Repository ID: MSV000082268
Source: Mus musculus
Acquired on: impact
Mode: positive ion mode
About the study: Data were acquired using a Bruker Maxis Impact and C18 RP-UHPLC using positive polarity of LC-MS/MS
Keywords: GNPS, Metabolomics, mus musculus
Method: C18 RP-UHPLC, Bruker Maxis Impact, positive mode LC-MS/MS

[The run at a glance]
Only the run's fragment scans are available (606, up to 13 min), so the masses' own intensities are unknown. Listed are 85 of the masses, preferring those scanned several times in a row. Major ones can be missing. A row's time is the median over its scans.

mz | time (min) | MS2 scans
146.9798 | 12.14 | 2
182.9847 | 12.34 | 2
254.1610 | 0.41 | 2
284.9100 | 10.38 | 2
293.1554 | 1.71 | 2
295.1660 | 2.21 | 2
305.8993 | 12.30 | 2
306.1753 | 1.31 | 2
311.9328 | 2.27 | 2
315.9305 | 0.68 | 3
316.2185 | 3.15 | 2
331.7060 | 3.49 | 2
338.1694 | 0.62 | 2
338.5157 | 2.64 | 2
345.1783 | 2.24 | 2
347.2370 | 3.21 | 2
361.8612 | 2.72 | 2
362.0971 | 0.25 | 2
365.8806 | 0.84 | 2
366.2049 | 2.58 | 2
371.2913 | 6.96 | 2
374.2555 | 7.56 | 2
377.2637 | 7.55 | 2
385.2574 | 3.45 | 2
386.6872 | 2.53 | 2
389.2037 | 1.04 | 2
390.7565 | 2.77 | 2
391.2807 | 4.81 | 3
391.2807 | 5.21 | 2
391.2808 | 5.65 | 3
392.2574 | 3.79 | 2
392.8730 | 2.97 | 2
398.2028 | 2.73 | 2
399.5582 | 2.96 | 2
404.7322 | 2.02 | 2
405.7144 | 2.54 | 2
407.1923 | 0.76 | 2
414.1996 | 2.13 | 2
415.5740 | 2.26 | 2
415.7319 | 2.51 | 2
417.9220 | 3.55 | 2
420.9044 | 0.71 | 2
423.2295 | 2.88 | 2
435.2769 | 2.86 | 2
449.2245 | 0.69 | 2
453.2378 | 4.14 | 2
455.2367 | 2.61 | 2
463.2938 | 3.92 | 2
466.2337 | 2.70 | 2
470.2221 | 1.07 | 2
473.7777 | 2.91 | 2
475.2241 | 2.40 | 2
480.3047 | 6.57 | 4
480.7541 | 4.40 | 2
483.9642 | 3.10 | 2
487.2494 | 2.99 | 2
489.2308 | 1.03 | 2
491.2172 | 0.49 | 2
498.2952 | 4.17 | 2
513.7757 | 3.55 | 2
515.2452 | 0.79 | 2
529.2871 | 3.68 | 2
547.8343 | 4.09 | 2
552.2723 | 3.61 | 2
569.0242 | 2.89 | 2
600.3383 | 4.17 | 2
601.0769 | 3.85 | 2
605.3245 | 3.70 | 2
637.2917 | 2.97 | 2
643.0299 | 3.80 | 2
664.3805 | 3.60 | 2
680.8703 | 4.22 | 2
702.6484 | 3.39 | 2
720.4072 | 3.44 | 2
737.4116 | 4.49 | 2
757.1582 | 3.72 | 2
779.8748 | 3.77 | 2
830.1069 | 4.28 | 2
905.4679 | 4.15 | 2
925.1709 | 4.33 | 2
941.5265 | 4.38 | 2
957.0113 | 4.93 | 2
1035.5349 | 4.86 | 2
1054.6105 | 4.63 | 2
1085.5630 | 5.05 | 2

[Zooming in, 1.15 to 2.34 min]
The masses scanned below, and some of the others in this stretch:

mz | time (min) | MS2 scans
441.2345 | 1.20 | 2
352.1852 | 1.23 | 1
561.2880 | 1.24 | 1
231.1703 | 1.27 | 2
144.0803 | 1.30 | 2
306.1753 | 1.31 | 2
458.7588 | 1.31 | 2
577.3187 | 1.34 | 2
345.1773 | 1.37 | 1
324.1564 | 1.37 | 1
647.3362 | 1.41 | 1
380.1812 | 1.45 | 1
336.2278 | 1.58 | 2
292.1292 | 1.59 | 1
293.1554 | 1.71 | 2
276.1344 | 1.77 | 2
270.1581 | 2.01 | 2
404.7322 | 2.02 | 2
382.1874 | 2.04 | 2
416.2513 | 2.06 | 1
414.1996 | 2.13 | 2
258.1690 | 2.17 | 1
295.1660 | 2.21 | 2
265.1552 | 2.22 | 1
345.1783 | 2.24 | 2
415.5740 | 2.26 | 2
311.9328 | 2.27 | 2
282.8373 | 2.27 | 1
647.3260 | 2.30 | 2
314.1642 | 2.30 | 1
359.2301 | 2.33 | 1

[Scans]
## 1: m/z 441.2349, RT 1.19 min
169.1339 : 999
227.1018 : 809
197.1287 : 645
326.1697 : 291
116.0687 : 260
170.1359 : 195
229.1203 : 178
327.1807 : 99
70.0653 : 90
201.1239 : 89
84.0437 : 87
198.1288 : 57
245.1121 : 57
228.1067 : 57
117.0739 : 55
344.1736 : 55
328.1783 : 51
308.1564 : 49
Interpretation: Likely formula C20H32N4O7 ([M+H]+, ion C20H33N4O7+).

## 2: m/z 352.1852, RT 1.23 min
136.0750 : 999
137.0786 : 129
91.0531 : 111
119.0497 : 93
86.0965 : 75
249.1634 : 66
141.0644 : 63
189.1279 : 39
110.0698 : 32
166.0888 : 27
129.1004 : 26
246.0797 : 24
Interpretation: [M+H]+ of C17H25N3O5; a weak lead is Tyr-Leu-Gly, CC(C)CC(NC(=O)C(N)Cc1ccc(O)cc1)C(=O)NCC(=O)O or something close to it.
Peak formulas, by exact mass:
- 86.0965 C5H12N+
- 91.0531 C7H7+
- 136.0750 C8H10NO+
- 141.0644 C6H9N2O2+
Possible structures for C17H25N3O5 [M+H]+ (probability):
- 0.12 Tyr-Leu-Gly, CC(C)CC(NC(=O)C(N)Cc1ccc(O)cc1)C(=O)NCC(=O)O
- 0.05 Tyr-Ile-Gly, CCC(C)C(NC(=O)C(N)Cc1ccc(O)cc1)C(=O)NCC(=O)O
- 0.83 other

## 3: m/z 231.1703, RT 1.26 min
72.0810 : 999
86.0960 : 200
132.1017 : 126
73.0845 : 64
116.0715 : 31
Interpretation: Likely formula C11H22N2O3 ([M+H]+, ion C11H23N2O3+). This scan alone may not settle the call.
Peak formulas, by exact mass:
- 72.0810 C4H10N+
- 86.0960 C5H12N+
- 132.1017 C6H14NO2+ loss of C5H9NO
Possible structures for C11H22N2O3 [M+H]+ (probability):
- 0.08 Valylleucine, CC(C)CC(NC(=O)C(N)C(C)C)C(=O)O
- 0.05 ValylIsoleucine, CCC(C)C(NC(=O)C(N)C(C)C)C(=O)O
- 0.87 other

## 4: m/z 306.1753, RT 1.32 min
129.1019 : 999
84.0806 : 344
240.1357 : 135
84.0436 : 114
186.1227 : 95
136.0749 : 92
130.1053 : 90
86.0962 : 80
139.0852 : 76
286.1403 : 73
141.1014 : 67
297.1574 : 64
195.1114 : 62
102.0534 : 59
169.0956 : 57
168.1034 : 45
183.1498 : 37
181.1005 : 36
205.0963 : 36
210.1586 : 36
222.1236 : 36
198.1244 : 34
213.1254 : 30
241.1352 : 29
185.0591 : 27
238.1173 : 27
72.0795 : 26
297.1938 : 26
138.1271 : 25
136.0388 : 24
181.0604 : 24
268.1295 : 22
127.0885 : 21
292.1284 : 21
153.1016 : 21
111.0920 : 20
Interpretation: Low-mass fragments fit 102.0534 C4H8NO2+, 86.0962 C5H12N+, 84.0806 C5H10N+, 84.0436 C4H6NO+. Commonly read as 84.0806 (lysine or pipecolate immonium), though other structures fit.

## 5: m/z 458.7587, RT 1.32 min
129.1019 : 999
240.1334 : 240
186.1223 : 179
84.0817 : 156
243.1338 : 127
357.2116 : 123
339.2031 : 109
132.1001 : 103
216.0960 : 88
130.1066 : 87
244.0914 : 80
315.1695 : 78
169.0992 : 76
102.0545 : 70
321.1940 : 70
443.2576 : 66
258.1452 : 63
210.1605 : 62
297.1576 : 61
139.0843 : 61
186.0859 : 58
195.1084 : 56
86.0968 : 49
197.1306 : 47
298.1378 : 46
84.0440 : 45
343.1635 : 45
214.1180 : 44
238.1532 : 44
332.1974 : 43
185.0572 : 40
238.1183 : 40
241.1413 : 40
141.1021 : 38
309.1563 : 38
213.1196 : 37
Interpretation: Low-mass fragments fit 102.0545 C4H8NO2+.

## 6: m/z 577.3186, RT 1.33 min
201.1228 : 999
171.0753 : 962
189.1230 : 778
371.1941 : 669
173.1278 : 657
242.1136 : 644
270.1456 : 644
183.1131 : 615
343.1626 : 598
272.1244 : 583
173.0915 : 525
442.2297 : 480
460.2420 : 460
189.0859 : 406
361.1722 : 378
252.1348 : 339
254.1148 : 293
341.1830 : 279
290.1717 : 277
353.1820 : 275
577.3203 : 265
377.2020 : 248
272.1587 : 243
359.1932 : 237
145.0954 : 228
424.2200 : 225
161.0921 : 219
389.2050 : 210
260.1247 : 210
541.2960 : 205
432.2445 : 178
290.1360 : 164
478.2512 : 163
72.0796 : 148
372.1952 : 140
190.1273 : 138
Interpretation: Likely CC(NC(=O)C(NC(=O)C(CO)NC(=O)C(NC(=O)C(N)C(C)C)C(C)O)C(C)O)C(=O)NC(C(=O)O)C(C)C or a close isomer (C24H44N6O10, [M+H]+).
Peak formulas, by exact mass:
- 72.0796 C4H10N+
- 145.0954 C6H13N2O2+
- 171.0753 C7H11N2O3+
- 173.0915 C7H13N2O3+
- 173.1278 C8H17N2O2+
- 189.1230 C8H17N2O3+
- 201.1228 C9H17N2O3+
- 252.1348 C17H18NO+
- 254.1148 C16H16NO2+
- 260.1247 C15H18NO3+
- 270.1456 C17H20NO2+
- 272.1244 C16H18NO3+
- 272.1587 C12H22N3O4+
- 290.1717 C17H24NO3+
- 353.1820 C21H25N2O3+
- 371.1941 C21H27N2O4+
- 377.2020 C15H29N4O7+
- 389.2050 C21H29N2O5+
- 541.2960 C24H41N6O8+ loss of 2 H2O
- 577.3203 C24H45N6O10+ (precursor)

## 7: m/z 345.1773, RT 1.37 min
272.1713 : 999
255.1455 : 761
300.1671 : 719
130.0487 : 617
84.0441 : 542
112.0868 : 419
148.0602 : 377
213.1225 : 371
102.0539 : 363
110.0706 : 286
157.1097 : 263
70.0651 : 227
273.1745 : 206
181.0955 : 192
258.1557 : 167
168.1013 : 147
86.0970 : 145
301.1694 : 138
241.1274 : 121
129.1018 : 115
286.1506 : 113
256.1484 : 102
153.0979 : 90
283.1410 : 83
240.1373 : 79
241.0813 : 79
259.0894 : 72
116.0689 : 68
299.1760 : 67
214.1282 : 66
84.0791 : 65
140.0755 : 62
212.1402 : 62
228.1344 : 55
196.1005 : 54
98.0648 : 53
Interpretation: Candidate ion formulas, none certain: C19H25N2O4+, score 0.43. Low-mass fragments fit 130.0487 C5H8NO3+, 116.0689 C5H10NO2+, 102.0539 C4H8NO2+, 84.0791 C5H10N+, 84.0441 C4H6NO+, 70.0651 C4H8N+. Commonly read as 84.0441 (glutamate or glutamine fragment), 70.0651 (proline immonium), though other structures fit.

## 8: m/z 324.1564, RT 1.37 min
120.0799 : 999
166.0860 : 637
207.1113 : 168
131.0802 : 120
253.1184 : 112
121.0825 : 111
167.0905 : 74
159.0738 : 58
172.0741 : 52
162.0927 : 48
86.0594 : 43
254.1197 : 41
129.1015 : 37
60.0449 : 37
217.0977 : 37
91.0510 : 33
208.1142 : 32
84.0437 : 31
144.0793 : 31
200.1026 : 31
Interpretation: Candidate ion formulas, none certain: C12H26N3O5S+, score 0.09.

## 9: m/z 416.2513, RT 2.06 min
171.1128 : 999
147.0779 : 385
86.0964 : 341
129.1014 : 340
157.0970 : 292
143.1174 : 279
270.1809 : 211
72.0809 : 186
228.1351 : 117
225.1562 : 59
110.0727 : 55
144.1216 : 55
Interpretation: Low-mass fragments fit 143.1174 C7H15N2O+, 86.0964 C5H12N+, 72.0809 C4H10N+. Commonly read as 86.0964 (leucine or isoleucine immonium), though other structures fit.

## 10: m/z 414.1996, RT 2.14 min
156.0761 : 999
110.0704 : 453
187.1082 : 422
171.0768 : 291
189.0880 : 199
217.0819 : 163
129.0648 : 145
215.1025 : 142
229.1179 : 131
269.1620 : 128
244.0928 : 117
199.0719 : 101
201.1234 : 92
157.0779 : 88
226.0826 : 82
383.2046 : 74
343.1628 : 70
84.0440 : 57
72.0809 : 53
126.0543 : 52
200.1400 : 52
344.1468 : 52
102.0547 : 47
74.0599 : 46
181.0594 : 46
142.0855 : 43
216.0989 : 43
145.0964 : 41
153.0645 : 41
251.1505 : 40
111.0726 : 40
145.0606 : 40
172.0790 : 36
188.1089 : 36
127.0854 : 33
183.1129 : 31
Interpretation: Candidate ion formulas, none certain: C22H28N3O5+, score 0.50. The first would be C22H27N3O5 as [M+H]+. If C22H28N3O5+: fragments: 344.1468 C19H22NO5+, 343.1628 C19H23N2O4+, 269.1620 C17H21N2O+, 251.1505 C17H19N2+, 244.0928 C14H14NO3+, 229.1179 C10H17N2O4+, 226.0826 C14H12NO2+, 216.0989 C13H14NO2+, 200.1400 C14H18N+, 181.0594 C8H9N2O3+, 156.0761 C6H10N3O2+, 153.0645 C7H9N2O2+, 145.0964 C6H13N2O2+, 145.0606 C5H9N2O3+, 142.0855 C7H12NO2+, 129.0648 C5H9N2O2+, 126.0543 C6H8NO2+, 110.0704 C5H8N3+, 102.0547 C4H8NO2+, 84.0440 C4H6NO+, 74.0599 C3H8NO+, 72.0809 C4H10N+.

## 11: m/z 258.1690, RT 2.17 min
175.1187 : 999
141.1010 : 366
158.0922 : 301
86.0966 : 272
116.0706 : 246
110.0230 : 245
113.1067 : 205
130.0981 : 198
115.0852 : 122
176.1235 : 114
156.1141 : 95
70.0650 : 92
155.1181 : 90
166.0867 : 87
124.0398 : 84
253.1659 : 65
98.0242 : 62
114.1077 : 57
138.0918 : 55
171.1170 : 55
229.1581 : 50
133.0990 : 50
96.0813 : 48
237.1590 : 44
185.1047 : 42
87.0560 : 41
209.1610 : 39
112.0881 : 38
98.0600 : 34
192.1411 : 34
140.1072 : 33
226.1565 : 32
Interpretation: Best ion formula, uncertain: C13H24NO4+. This spectrum alone may not be enough to confirm it.
Peak formulas, by exact mass:
- 70.0650 C4H8N+
- 86.0966 C5H12N+
- 110.0230 C5H4NO2+
- 116.0706 C5H10NO2+
- 133.0990 C10H13+
Possible structures for C13H23NO4 [M+H]+ (probability):
- 0.19 4-oxo-4-(2,2,6,6-tetramethylpiperidin-4-yl)oxybutanoic acid, CC1(C)CC(OC(=O)CCC(=O)O)CC(C)(C)N1
- 0.81 other

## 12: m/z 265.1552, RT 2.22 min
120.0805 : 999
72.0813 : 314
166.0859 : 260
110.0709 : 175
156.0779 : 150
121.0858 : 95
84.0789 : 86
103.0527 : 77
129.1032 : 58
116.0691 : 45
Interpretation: Likely formula C14H20N2O3 ([M+H]+, ion C14H21N2O3+).
Peak formulas, by exact mass:
- 72.0813 C4H10N+
- 84.0789 C5H10N+
- 103.0527 C8H7+
- 116.0691 C5H10NO2+
- 166.0859 C9H12NO2+ loss of C5H9NO
Possible structures for C14H20N2O3 [M+H]+ (probability):
- 0.10 Valylphenylalanine, CC(C)C(N)C(=O)NC(Cc1ccccc1)C(=O)O
- 0.90 other

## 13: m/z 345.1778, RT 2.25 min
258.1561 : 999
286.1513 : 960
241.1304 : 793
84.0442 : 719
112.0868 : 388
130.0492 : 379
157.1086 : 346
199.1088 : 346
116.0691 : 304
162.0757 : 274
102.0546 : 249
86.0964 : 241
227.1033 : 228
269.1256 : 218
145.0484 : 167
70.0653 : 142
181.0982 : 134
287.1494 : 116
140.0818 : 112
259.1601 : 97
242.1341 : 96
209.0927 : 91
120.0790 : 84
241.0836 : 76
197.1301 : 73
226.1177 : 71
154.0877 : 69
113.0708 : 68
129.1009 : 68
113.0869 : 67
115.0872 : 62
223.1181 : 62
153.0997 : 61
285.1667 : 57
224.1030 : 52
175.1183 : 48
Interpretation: Low-mass fragments fit 130.0492 C5H8NO3+, 116.0691 C5H10NO2+, 113.0708 C5H9N2O+, 102.0546 C4H8NO2+, 86.0964 C5H12N+, 84.0442 C4H6NO+, 70.0653 C4H8N+. Commonly read as 86.0964 (leucine or isoleucine immonium), 84.0442 (glutamate or glutamine fragment), though other structures fit.

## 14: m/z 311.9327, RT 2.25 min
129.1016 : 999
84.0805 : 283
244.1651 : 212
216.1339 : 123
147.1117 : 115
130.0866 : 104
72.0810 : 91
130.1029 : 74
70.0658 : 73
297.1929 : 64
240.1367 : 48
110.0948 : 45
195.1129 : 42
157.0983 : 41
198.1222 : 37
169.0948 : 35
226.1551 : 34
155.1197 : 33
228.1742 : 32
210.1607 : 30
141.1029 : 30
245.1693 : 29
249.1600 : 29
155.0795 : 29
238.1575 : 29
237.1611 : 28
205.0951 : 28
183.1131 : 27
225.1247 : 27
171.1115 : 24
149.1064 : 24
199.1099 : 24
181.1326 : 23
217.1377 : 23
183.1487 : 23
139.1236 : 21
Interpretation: Low-mass fragments fit 84.0805 C5H10N+, 72.0810 C4H10N+. Commonly read as 84.0805 (lysine or pipecolate immonium), though other structures fit.

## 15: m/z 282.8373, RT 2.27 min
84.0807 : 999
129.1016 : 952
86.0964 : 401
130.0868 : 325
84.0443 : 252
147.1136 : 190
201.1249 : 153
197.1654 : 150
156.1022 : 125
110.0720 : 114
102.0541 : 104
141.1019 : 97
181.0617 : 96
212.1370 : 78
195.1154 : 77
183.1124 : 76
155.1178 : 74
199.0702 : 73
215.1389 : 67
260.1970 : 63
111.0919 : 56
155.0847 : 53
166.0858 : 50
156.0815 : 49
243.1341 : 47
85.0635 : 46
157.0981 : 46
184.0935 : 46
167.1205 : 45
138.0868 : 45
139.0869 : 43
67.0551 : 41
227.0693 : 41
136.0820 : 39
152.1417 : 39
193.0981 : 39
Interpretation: No annotation.

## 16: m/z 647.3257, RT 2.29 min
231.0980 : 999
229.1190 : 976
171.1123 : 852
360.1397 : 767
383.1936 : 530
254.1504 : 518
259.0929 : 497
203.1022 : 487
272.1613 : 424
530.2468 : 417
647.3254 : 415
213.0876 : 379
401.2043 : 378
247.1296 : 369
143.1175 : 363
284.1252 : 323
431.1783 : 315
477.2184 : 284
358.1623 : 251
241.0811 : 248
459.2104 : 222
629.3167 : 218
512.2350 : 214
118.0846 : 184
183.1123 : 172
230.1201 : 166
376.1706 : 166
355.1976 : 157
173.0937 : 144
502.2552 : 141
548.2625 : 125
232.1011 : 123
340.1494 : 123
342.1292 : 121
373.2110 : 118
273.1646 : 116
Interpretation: Best ion formula, uncertain: C27H47N6O12+. This scan alone may not settle the call.
Peak formulas, by exact mass:
- 118.0846 C5H12NO2+
- 143.1175 C7H15N2O+
- 171.1123 C8H15N2O2+
- 173.0937 C12H13O+
- 183.1123 C9H15N2O2+
- 254.1504 C17H20NO+
- 272.1613 C17H22NO2+
- 284.1252 C17H18NO3+
- 355.1976 C21H27N2O3+
- 502.2552 C19H40N3O12+
- 647.3254 C27H47N6O12+ (precursor)

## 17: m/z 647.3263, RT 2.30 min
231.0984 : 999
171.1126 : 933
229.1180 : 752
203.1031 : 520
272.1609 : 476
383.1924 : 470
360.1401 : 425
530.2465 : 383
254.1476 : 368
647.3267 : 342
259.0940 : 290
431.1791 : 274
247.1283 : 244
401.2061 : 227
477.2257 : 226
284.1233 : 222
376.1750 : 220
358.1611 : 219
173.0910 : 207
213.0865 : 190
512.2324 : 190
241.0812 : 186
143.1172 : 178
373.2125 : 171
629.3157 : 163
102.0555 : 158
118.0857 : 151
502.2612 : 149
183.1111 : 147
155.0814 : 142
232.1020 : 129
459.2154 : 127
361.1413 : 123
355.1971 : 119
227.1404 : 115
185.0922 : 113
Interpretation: Candidate ion formulas, none certain: C30H52N2O11P+, score 0.17; C37H47N2O8+, score 0.11. Neutral losses: H2O to 629.3157. Low-mass fragments fit 143.1172 C7H15N2O+, 118.0857 C5H12NO2+.

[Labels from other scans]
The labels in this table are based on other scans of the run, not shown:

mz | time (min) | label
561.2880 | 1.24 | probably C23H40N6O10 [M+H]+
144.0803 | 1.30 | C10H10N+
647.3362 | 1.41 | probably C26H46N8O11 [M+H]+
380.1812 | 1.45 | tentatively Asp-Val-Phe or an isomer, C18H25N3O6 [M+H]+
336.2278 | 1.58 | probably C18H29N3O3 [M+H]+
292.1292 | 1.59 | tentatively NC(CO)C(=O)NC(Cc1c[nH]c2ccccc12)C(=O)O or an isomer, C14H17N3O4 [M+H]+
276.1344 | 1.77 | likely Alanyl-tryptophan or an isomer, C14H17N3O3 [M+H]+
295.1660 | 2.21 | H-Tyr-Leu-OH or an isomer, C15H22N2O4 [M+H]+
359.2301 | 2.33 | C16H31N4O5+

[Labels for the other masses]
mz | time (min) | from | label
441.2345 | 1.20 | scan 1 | probably C20H32N4O7 [M+H]+
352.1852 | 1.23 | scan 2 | tentatively Tyr-Leu-Gly or an isomer, C17H25N3O5 [M+H]+
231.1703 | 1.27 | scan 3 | probably C11H22N2O3 [M+H]+
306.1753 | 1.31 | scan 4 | unassigned
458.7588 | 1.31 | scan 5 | unassigned
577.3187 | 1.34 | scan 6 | likely CC(NC(=O)C(NC(=O)C(CO)NC(=O)C(NC(=O)C(N)C(C)C)C(C)O)C(C)O)C(=O)NC(C(=O)O)C(C)C or an isomer, C24H44N6O10 [M+H]+
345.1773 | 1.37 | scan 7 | unassigned
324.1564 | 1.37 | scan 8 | unassigned
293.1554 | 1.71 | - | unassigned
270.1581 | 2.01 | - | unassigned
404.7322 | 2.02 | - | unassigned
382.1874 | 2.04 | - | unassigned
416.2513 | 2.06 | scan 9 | unassigned
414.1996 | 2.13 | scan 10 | unassigned
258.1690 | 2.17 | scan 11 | tentatively C13H24NO4+
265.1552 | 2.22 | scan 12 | probably C14H20N2O3 [M+H]+
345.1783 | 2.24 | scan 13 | unassigned
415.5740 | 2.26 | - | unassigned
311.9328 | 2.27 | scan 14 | unassigned
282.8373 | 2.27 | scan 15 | unassigned
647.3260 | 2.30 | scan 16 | tentatively C27H47N6O12+
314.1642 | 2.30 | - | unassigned